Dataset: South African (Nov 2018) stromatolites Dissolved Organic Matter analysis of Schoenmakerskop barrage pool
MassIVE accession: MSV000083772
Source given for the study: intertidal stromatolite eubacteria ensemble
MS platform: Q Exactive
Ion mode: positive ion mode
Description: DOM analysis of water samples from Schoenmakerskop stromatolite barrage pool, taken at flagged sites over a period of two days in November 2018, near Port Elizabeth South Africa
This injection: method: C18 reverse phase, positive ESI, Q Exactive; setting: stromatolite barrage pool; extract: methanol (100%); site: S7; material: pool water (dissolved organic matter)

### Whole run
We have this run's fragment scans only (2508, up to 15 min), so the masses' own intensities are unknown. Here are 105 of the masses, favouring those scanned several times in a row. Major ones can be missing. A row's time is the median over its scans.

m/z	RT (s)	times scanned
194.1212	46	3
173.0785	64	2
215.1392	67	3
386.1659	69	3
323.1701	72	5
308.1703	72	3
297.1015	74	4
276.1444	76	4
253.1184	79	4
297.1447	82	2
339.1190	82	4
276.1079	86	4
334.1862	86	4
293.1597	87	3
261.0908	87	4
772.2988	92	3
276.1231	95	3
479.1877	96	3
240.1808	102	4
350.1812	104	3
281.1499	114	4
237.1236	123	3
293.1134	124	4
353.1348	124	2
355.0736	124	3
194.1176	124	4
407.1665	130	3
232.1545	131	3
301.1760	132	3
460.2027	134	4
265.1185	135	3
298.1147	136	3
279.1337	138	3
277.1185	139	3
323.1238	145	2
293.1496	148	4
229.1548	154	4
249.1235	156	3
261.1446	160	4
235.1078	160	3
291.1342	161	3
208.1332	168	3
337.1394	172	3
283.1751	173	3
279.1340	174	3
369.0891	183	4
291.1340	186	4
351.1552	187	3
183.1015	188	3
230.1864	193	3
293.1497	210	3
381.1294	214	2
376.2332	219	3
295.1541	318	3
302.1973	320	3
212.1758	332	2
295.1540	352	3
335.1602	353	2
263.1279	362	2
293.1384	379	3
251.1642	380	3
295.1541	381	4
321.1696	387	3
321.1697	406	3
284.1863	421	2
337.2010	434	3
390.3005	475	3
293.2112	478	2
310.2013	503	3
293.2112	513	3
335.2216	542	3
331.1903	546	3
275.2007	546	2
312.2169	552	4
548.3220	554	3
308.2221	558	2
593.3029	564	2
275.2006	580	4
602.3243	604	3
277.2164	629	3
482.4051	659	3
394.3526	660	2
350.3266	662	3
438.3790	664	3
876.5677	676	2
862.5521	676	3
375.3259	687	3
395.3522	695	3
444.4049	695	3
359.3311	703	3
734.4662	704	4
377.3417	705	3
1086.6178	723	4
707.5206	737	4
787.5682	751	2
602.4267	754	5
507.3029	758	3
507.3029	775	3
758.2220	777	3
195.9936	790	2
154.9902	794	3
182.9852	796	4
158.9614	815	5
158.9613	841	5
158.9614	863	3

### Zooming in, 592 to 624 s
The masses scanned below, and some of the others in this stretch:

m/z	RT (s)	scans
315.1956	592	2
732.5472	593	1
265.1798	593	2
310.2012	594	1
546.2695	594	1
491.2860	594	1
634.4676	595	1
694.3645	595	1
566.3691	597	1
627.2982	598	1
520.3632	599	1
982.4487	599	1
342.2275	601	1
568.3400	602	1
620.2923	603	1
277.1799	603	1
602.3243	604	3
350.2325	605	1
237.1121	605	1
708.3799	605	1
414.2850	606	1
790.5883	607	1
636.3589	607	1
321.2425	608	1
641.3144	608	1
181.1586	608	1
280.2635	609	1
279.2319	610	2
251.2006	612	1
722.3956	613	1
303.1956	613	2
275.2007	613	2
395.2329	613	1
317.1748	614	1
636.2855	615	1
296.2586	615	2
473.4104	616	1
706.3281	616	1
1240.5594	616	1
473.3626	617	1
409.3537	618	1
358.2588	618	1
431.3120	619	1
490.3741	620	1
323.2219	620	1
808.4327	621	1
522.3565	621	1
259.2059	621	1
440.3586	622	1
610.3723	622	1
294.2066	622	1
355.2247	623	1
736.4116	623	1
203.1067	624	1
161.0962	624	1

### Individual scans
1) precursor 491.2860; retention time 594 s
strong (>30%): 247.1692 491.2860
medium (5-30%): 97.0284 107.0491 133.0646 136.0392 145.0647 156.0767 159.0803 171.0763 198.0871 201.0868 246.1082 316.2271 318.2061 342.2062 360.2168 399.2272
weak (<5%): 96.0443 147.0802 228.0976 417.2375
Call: Ion formula probably C25H39N4O6+.
Assigned peaks:
- 96.0443: C5H6NO+
- 97.0284: C5H5O2+
- 107.0491: C7H7O+
- 133.0646: C9H9O+
- 136.0392: C7H6NO2+
- 145.0647: C10H9O+
- 147.0802: C10H11O+
- 156.0767: C6H10N3O2+
- 159.0803: C11H11O+
- 171.0763: C7H11N2O3+
- 198.0871: C8H12N3O3+
- 201.0868: C8H13N2O4+
- 228.0976: C9H14N3O4+
- 246.1082: C9H16N3O5+
- 247.1692: C16H23O2+
- 316.2271: C20H30NO2+
- 318.2061: C19H28NO3+
- 342.2062: C21H28NO3+
- 360.2168: C21H30NO4+
- 399.2272: C23H31N2O4+ loss of C2H8N2O2
- 417.2375: C23H33N2O5+ loss of C2H6N2O
- 491.2860: precursor

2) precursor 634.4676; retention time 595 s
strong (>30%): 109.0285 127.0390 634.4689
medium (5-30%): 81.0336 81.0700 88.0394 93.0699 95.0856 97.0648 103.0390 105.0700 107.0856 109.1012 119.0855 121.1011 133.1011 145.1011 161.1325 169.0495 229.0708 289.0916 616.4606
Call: Composition C37H64NO7+; not identified further. This scan alone may not settle the call.
Assigned peaks:
- 81.0336: C5H5O+
- 81.0700: C6H9+
- 88.0394: C3H6NO2+
- 93.0699: C7H9+
- 95.0856: C7H11+
- 97.0648: C6H9O+
- 103.0390: C4H7O3+
- 105.0700: C8H9+
- 107.0856: C8H11+
- 109.0285: C6H5O2+
- 109.1012: C8H13+
- 119.0855: C9H11+
- 127.0390: C6H7O3+
- 161.1325: C12H17+
- 169.0495: C8H9O4+
- 229.0708: C10H13O6+
- 634.4689: precursor

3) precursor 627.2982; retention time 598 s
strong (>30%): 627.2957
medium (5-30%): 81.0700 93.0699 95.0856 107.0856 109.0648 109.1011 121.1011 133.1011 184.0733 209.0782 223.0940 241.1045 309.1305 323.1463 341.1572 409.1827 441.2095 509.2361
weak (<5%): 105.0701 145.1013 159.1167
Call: Low-mass fragments fit 159.1167 C12H15+, 109.1011 C8H13+, 109.0648 C7H9O+, 107.0856 C8H11+, 105.0701 C8H9+, 95.0856 C7H11+, 93.0699 C7H9+, 81.0700 C6H9+. No formula scored well. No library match.

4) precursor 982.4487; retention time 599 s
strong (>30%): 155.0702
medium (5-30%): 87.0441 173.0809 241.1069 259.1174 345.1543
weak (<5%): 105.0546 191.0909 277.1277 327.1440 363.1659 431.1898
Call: C44H72NO23+; most likely C44H68O23 as [M+NH4]+. No structure assigned.
Assigned peaks:
- 87.0441: C4H7O2+
- 155.0702: C8H11O3+
- 173.0809: C8H13O4+
- 241.1069: C12H17O5+
- 259.1174: C12H19O6+
- 345.1543: C16H25O8+
Candidates for C44H68O23 [M+NH4]+, with the chance of each:
- CC(O)CC(=O)OC(C)CC(=O)OC(C)CC(=O)OC(C)CC(=O)OC(C)CC(=O)OC(C)CC(=O)OC(C)CC(=O)OC(C)CC(=O)OC(C)CC(=O)OC(C)CC(=O)OC(C)CC(=O)O (in silico) (20%)
- something else (80%)

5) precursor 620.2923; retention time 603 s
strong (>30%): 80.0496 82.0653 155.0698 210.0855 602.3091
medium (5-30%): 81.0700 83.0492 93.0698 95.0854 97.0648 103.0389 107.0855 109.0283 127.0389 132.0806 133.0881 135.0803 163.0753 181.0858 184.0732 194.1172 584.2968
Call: Low-mass fragments fit 155.0698 C8H11O3+, 132.0806 C9H10N+, 127.0389 C6H7O3+, 109.0283 C6H5O2+, 107.0855 C8H11+, 103.0389 C4H7O3+, 97.0648 C6H9O+, 95.0854 C7H11+, 93.0698 C7H9+, 83.0492 C5H7O+, 82.0653 C5H8N+, 81.0700 C6H9+, 80.0496 C5H6N+. No formula scored well. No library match.

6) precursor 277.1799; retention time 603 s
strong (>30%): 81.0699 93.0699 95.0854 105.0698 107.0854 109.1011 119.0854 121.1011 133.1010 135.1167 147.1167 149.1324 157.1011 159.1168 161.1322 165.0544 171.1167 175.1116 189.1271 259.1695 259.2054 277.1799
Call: Composition C17H25O3+; not identified further.
Assigned peaks:
- 81.0699: C6H9+
- 93.0699: C7H9+
- 95.0854: C7H11+
- 105.0698: C8H9+
- 107.0854: C8H11+
- 109.1011: C8H13+
- 119.0854: C9H11+
- 135.1167: C10H15+
- 147.1167: C11H15+
- 149.1324: C11H17+
- 157.1011: C12H13+
- 159.1168: C12H15+
- 161.1322: C12H17+
- 165.0544: C9H9O3+
- 171.1167: C13H15+
- 175.1116: C12H15O+
- 189.1271: C13H17O+ loss of C4H8O2
- 259.1695: C17H23O2+ loss of H2O
- 277.1799: precursor

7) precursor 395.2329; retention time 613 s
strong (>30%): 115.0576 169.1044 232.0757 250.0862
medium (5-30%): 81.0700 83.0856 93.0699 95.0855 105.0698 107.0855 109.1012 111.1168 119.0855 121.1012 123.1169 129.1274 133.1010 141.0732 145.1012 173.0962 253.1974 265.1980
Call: Composition C24H31N2O3+; not identified further. Likely class: Benzene and substituted derivatives. This scan alone may not settle the call.
Assigned peaks:
- 81.0700: C6H9+
- 83.0856: C6H11+
- 93.0699: C7H9+
- 95.0855: C7H11+
- 105.0698: C8H9+
- 107.0855: C8H11+
- 109.1012: C8H13+
- 111.1168: C8H15+
- 119.0855: C9H11+
- 123.1169: C9H15+
- 129.1274: C8H17O+
- 173.0962: C12H13O+
- 250.0862: C16H12NO2+

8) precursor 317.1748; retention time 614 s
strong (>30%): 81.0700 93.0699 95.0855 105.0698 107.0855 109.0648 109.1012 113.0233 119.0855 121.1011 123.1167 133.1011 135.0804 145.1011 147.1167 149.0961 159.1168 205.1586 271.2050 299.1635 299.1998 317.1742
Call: Composition C19H25O4+; not identified further.
Assigned peaks:
- 81.0700: C6H9+
- 93.0699: C7H9+
- 95.0855: C7H11+
- 105.0698: C8H9+
- 107.0855: C8H11+
- 109.0648: C7H9O+
- 109.1012: C8H13+
- 113.0233: C5H5O3+
- 119.0855: C9H11+
- 123.1167: C9H15+
- 147.1167: C11H15+
- 149.0961: C10H13O+
- 159.1168: C12H15+
- 205.1586: C14H21O+
- 299.1635: C19H23O3+ loss of H2O
- 317.1742: precursor

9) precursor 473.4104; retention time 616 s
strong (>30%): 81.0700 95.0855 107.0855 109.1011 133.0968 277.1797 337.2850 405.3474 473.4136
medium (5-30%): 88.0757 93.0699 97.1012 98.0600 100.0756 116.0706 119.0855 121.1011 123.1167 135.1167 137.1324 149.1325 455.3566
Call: Composition C30H53N2O2+; not identified further.
Assigned peaks:
- 81.0700: C6H9+
- 88.0757: C4H10NO+
- 93.0699: C7H9+
- 95.0855: C7H11+
- 97.1012: C7H13+
- 98.0600: C5H8NO+
- 100.0756: C5H10NO+
- 107.0855: C8H11+
- 109.1011: C8H13+
- 116.0706: C5H10NO2+
- 119.0855: C9H11+
- 123.1167: C9H15+
- 135.1167: C10H15+
- 137.1324: C10H17+
- 149.1325: C11H17+
- 337.2850: C20H37N2O2+
- 405.3474: C25H45N2O2+ loss of C5H8
- 473.4136: precursor

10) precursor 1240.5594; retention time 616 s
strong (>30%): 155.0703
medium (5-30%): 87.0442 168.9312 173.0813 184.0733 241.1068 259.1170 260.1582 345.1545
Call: C56H90NO29+; most likely C56H86O29 as [M+NH4]+. No structure assigned. Likely class: Carboxylic acids and derivatives.
Assigned peaks:
- 87.0442: C4H7O2+
- 155.0703: C8H11O3+
- 173.0813: C8H13O4+
- 241.1068: C12H17O5+
- 259.1170: C12H19O6+
- 345.1545: C16H25O8+
Candidates for C56H86O29 [M+NH4]+, with the chance of each:
- CC(O)CC(=O)OC(C)CC(=O)OC(C)CC(=O)OC(C)CC(=O)OC(C)CC(=O)OC(C)CC(=O)OC(C)CC(=O)OC(C)CC(=O)OC(C)CC(=O)OC(C)CC(=O)OC(C)CC(=O)OC(C)CC(=O)OC(C)CC(=O)OC(C)CC(=O)O (in silico) (21%)
- something else (79%)

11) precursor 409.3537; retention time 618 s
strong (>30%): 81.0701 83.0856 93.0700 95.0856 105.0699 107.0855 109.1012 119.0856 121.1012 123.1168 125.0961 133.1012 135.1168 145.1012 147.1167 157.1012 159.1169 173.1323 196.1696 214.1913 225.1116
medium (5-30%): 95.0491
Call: Low-mass fragments fit 173.1323 C13H17+, 159.1169 C12H15+, 157.1012 C12H13+, 147.1167 C11H15+, 135.1168 C10H15+, 125.0961 C8H13O+, 123.1168 C9H15+, 119.0856 C9H11+, 109.1012 C8H13+, 107.0855 C8H11+, 105.0699 C8H9+, 95.0856 C7H11+, 95.0491 C6H7O+, 93.0700 C7H9+, 83.0856 C6H11+, 81.0701 C6H9+. Formula candidates: C23H45N4O2+, score 0.42. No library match.

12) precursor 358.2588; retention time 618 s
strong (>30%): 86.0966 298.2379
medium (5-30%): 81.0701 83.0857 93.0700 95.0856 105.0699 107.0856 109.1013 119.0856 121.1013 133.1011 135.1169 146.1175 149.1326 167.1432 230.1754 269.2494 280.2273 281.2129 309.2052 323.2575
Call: C19H36NO5+; most likely C19H35NO5 as [M+H]+. No structure assigned. Likely class: Carboxylic acids and derivatives.
Assigned peaks:
- 81.0701: C6H9+
- 83.0857: C6H11+
- 86.0966: C5H12N+
- 93.0700: C7H9+
- 95.0856: C7H11+
- 105.0699: C8H9+
- 107.0856: C8H11+
- 109.1013: C8H13+
- 119.0856: C9H11+
- 135.1169: C10H15+
- 146.1175: C7H16NO2+
- 149.1326: C11H17+
- 167.1432: C11H19O+
- 230.1754: C12H24NO3+
- 280.2273: C17H30NO2+ loss of C2H6O3
- 298.2379: C17H32NO3+ loss of C2H4O2
- 309.2052: C18H29O4+

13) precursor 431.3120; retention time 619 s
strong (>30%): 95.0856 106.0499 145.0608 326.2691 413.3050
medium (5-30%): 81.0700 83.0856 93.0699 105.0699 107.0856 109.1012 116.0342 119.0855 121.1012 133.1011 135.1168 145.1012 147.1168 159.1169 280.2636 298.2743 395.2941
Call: C22H43N2O6+; most likely C22H42N2O6 as [M+H]+. No structure assigned. Likely class: Carboxylic acids and derivatives.
Assigned peaks:
- 81.0700: C6H9+
- 83.0856: C6H11+
- 93.0699: C7H9+
- 95.0856: C7H11+
- 105.0699: C8H9+
- 106.0499: C3H8NO3+
- 107.0856: C8H11+
- 109.1012: C8H13+
- 116.0342: C4H6NO3+
- 119.0855: C9H11+
- 135.1168: C10H15+
- 145.0608: C5H9N2O3+
- 147.1168: C11H15+
- 159.1169: C12H15+
- 280.2636: C18H34NO+
- 298.2743: C18H36NO2+
- 326.2691: C19H36NO3+
Candidates for C22H42N2O6 [M+H]+, with the chance of each:
- N-3-hydroxy-13-methyl-hexadecanoyl glycyl-serine, CC(C)CCCCCCCCCCCC(O)CC(=O)NCC(=O)NC(CO)C(=O)O (11%)
- CCCCCCCCCCCCCCC(O)CC(=O)NCC(=O)NC(CO)C(=O)O (in silico) (8%)
- something else (81%)

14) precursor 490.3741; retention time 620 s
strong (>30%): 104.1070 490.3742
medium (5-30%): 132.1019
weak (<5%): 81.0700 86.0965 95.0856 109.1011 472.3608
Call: Likely LDGCC 16:0, CCCCCCCCCCCCCCCC(=O)OCC(O)COC(OCC[N+](C)(C)C)C(=O)[O-] or a close isomer (C26H51NO7, [M+H]+).
Assigned peaks:
- 104.1070: C5H14NO+
- 132.1019: C6H14NO2+
- 490.3742: precursor

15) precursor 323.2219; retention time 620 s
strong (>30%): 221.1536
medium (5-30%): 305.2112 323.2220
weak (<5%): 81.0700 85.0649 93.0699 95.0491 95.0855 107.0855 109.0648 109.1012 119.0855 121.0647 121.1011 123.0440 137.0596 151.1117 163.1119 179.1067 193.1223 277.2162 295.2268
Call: Composition C19H31O4+; not identified further.
Assigned peaks:
- 85.0649: C5H9O+
- 193.1223: C12H17O2+
- 221.1536: C14H21O2+
- 277.2162: C18H29O2+ loss of CH2O2
- 305.2112: C19H29O3+ loss of H2O
- 323.2220: precursor

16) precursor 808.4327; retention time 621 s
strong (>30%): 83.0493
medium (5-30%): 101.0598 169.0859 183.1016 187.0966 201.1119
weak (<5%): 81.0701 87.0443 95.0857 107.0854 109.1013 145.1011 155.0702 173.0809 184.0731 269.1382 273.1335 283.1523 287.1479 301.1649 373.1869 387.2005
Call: C38H66NO17+; most likely C38H62O17 as [M+NH4]+. No structure assigned.
Assigned peaks:
- 83.0493: C5H7O+
- 101.0598: C5H9O2+
- 155.0702: C8H11O3+
- 169.0859: C9H13O3+
- 183.1016: C10H15O3+
- 187.0966: C9H15O4+
- 201.1119: C10H17O4+

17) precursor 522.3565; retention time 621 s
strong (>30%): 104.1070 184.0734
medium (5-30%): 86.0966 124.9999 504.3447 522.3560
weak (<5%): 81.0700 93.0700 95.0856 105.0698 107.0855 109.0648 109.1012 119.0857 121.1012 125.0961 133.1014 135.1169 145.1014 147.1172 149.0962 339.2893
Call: Fragments are those of a lysophosphatidylcholine. Mass fits LPC 18:1, C26H52NO7P, as [M+H]+. The chain is known only by its carbons and double bonds.
Assigned peaks:
- 86.0966: C5H12N+
- 104.1070: C5H14NO+
- 124.9999: C2H6O4P+
- 184.0734: C5H15NO4P+
- 504.3447: C26H51NO6P+ loss of H2O
- 522.3560: precursor

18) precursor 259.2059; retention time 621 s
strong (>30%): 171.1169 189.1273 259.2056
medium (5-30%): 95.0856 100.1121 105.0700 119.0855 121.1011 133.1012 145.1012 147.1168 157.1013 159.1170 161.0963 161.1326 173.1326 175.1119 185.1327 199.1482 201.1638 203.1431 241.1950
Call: Composition C18H27O+; not identified further.
Assigned peaks:
- 95.0856: C7H11+
- 105.0700: C8H9+
- 119.0855: C9H11+
- 147.1168: C11H15+
- 157.1013: C12H13+
- 159.1170: C12H15+
- 161.0963: C11H13O+ loss of C7H14
- 161.1326: C12H17+ loss of C6H10O
- 171.1169: C13H15+ loss of C5H12O
- 173.1326: C13H17+ loss of C5H10O
- 175.1119: C12H15O+ loss of C6H12
- 185.1327: C14H17+ loss of C4H10O
- 189.1273: C13H17O+ loss of C5H10
- 199.1482: C15H19+ loss of C3H8O
- 201.1638: C15H21+ loss of C3H6O
- 203.1431: C14H19O+ loss of C4H8
- 241.1950: C18H25+ loss of H2O
- 259.2056: precursor

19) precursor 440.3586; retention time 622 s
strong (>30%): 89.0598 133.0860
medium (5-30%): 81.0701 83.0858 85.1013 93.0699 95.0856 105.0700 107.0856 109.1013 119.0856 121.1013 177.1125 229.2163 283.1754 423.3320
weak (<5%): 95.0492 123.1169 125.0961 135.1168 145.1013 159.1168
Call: C22H50NO7+; most likely C22H46O7 as [M+NH4]+. No structure assigned. Likely class: Organooxygen compounds.
Assigned peaks:
- 81.0701: C6H9+
- 83.0858: C6H11+
- 85.1013: C6H13+
- 89.0598: C4H9O2+
- 93.0699: C7H9+
- 95.0492: C6H7O+
- 95.0856: C7H11+
- 105.0700: C8H9+
- 107.0856: C8H11+
- 109.1013: C8H13+
- 119.0856: C9H11+
- 123.1169: C9H15+
- 125.0961: C8H13O+
- 135.1168: C10H15+
- 159.1168: C12H15+
- 177.1125: C8H17O4+
- 229.2163: C14H29O2+
- 283.1754: C12H27O7+
- 423.3320: C22H47O7+ loss of NH3
Candidates for C22H46O7 [M+NH4]+, with the chance of each:
- CCCCCCCCCCOCCOCCOCCOCCOCCOCCO (45%)
- CC(C)CCCCCCCOCCOCCOCCOCCOCCOCCO (6%)
- something else (49%)

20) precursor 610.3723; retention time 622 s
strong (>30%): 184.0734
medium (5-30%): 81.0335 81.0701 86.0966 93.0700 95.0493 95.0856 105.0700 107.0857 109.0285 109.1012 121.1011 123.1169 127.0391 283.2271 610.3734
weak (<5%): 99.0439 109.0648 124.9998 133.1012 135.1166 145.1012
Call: Composition C29H57NO10P+; not identified further. Likely class: Glycerophospholipids.
Assigned peaks:
- 81.0335: C5H5O+
- 81.0701: C6H9+
- 86.0966: C5H12N+
- 93.0700: C7H9+
- 95.0493: C6H7O+
- 95.0856: C7H11+
- 99.0439: C5H7O2+
- 105.0700: C8H9+
- 107.0857: C8H11+
- 109.0285: C6H5O2+
- 109.0648: C7H9O+
- 109.1012: C8H13+
- 123.1169: C9H15+
- 124.9998: C2H6O4P+
- 127.0391: C6H7O3+
- 135.1166: C10H15+
- 184.0734: C5H15NO4P+
- 283.2271: C17H31O3+
- 610.3734: precursor

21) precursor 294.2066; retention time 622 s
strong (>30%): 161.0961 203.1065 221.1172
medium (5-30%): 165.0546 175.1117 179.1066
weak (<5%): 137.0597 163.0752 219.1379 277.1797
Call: Composition C17H28NO3+; not identified further. Likely class: Benzene and substituted derivatives.
Assigned peaks:
- 161.0961: C11H13O+
- 165.0546: C9H9O3+
- 175.1117: C12H15O+
- 179.1066: C11H15O2+
- 221.1172: C13H17O3+ loss of C4H11N

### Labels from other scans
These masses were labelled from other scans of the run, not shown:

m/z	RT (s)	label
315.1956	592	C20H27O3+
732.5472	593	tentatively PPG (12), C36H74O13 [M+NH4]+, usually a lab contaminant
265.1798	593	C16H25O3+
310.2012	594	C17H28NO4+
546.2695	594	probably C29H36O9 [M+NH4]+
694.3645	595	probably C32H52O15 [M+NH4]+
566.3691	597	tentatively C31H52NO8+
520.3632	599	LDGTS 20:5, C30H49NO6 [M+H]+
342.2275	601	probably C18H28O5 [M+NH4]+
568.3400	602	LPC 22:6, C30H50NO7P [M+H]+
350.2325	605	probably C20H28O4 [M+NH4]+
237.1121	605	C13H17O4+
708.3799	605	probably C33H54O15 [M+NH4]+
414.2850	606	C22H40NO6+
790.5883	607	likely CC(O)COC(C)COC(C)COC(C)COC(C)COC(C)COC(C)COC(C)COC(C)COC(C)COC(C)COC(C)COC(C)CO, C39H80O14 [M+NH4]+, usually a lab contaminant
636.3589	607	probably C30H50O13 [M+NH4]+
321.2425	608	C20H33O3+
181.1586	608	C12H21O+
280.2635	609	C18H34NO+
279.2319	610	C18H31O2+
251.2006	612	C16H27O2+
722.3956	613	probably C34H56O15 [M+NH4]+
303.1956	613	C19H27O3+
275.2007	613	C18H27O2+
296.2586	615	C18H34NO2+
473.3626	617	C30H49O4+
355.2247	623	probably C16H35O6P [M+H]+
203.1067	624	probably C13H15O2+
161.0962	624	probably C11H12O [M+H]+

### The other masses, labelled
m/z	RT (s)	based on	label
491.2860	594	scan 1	tentatively C25H39N4O6+
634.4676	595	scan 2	probably C37H64NO7+
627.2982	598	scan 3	no label
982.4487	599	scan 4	probably C44H68O23 [M+NH4]+
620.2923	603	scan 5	no label
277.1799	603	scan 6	C17H25O3+
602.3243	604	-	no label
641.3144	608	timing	probably [M+Na]+ of the molecule that gives 636.3589 (C30H50O13)
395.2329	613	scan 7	probably C24H31N2O3+
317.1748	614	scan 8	C19H25O4+
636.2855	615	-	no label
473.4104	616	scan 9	C30H53N2O2+
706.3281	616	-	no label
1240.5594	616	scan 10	probably C56H86O29 [M+NH4]+
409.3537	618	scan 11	no label
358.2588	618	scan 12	probably C19H35NO5 [M+H]+
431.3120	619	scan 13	probably C22H42N2O6 [M+H]+
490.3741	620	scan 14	likely LDGCC 16:0 or an isomer, C26H51NO7 [M+H]+
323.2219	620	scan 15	C19H31O4+
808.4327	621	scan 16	probably C38H62O17 [M+NH4]+
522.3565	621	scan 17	LPC 18:1, C26H52NO7P [M+H]+
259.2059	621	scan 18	C18H27O+
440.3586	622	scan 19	probably C22H46O7 [M+NH4]+
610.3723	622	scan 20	C29H57NO10P+
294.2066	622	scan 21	C17H28NO3+
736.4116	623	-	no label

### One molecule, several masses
- At 607 s, 2 masses probably come from one molecule, C30H50O13: 636.3589 [M+NH4]+ and 641.3144 [M+Na]+.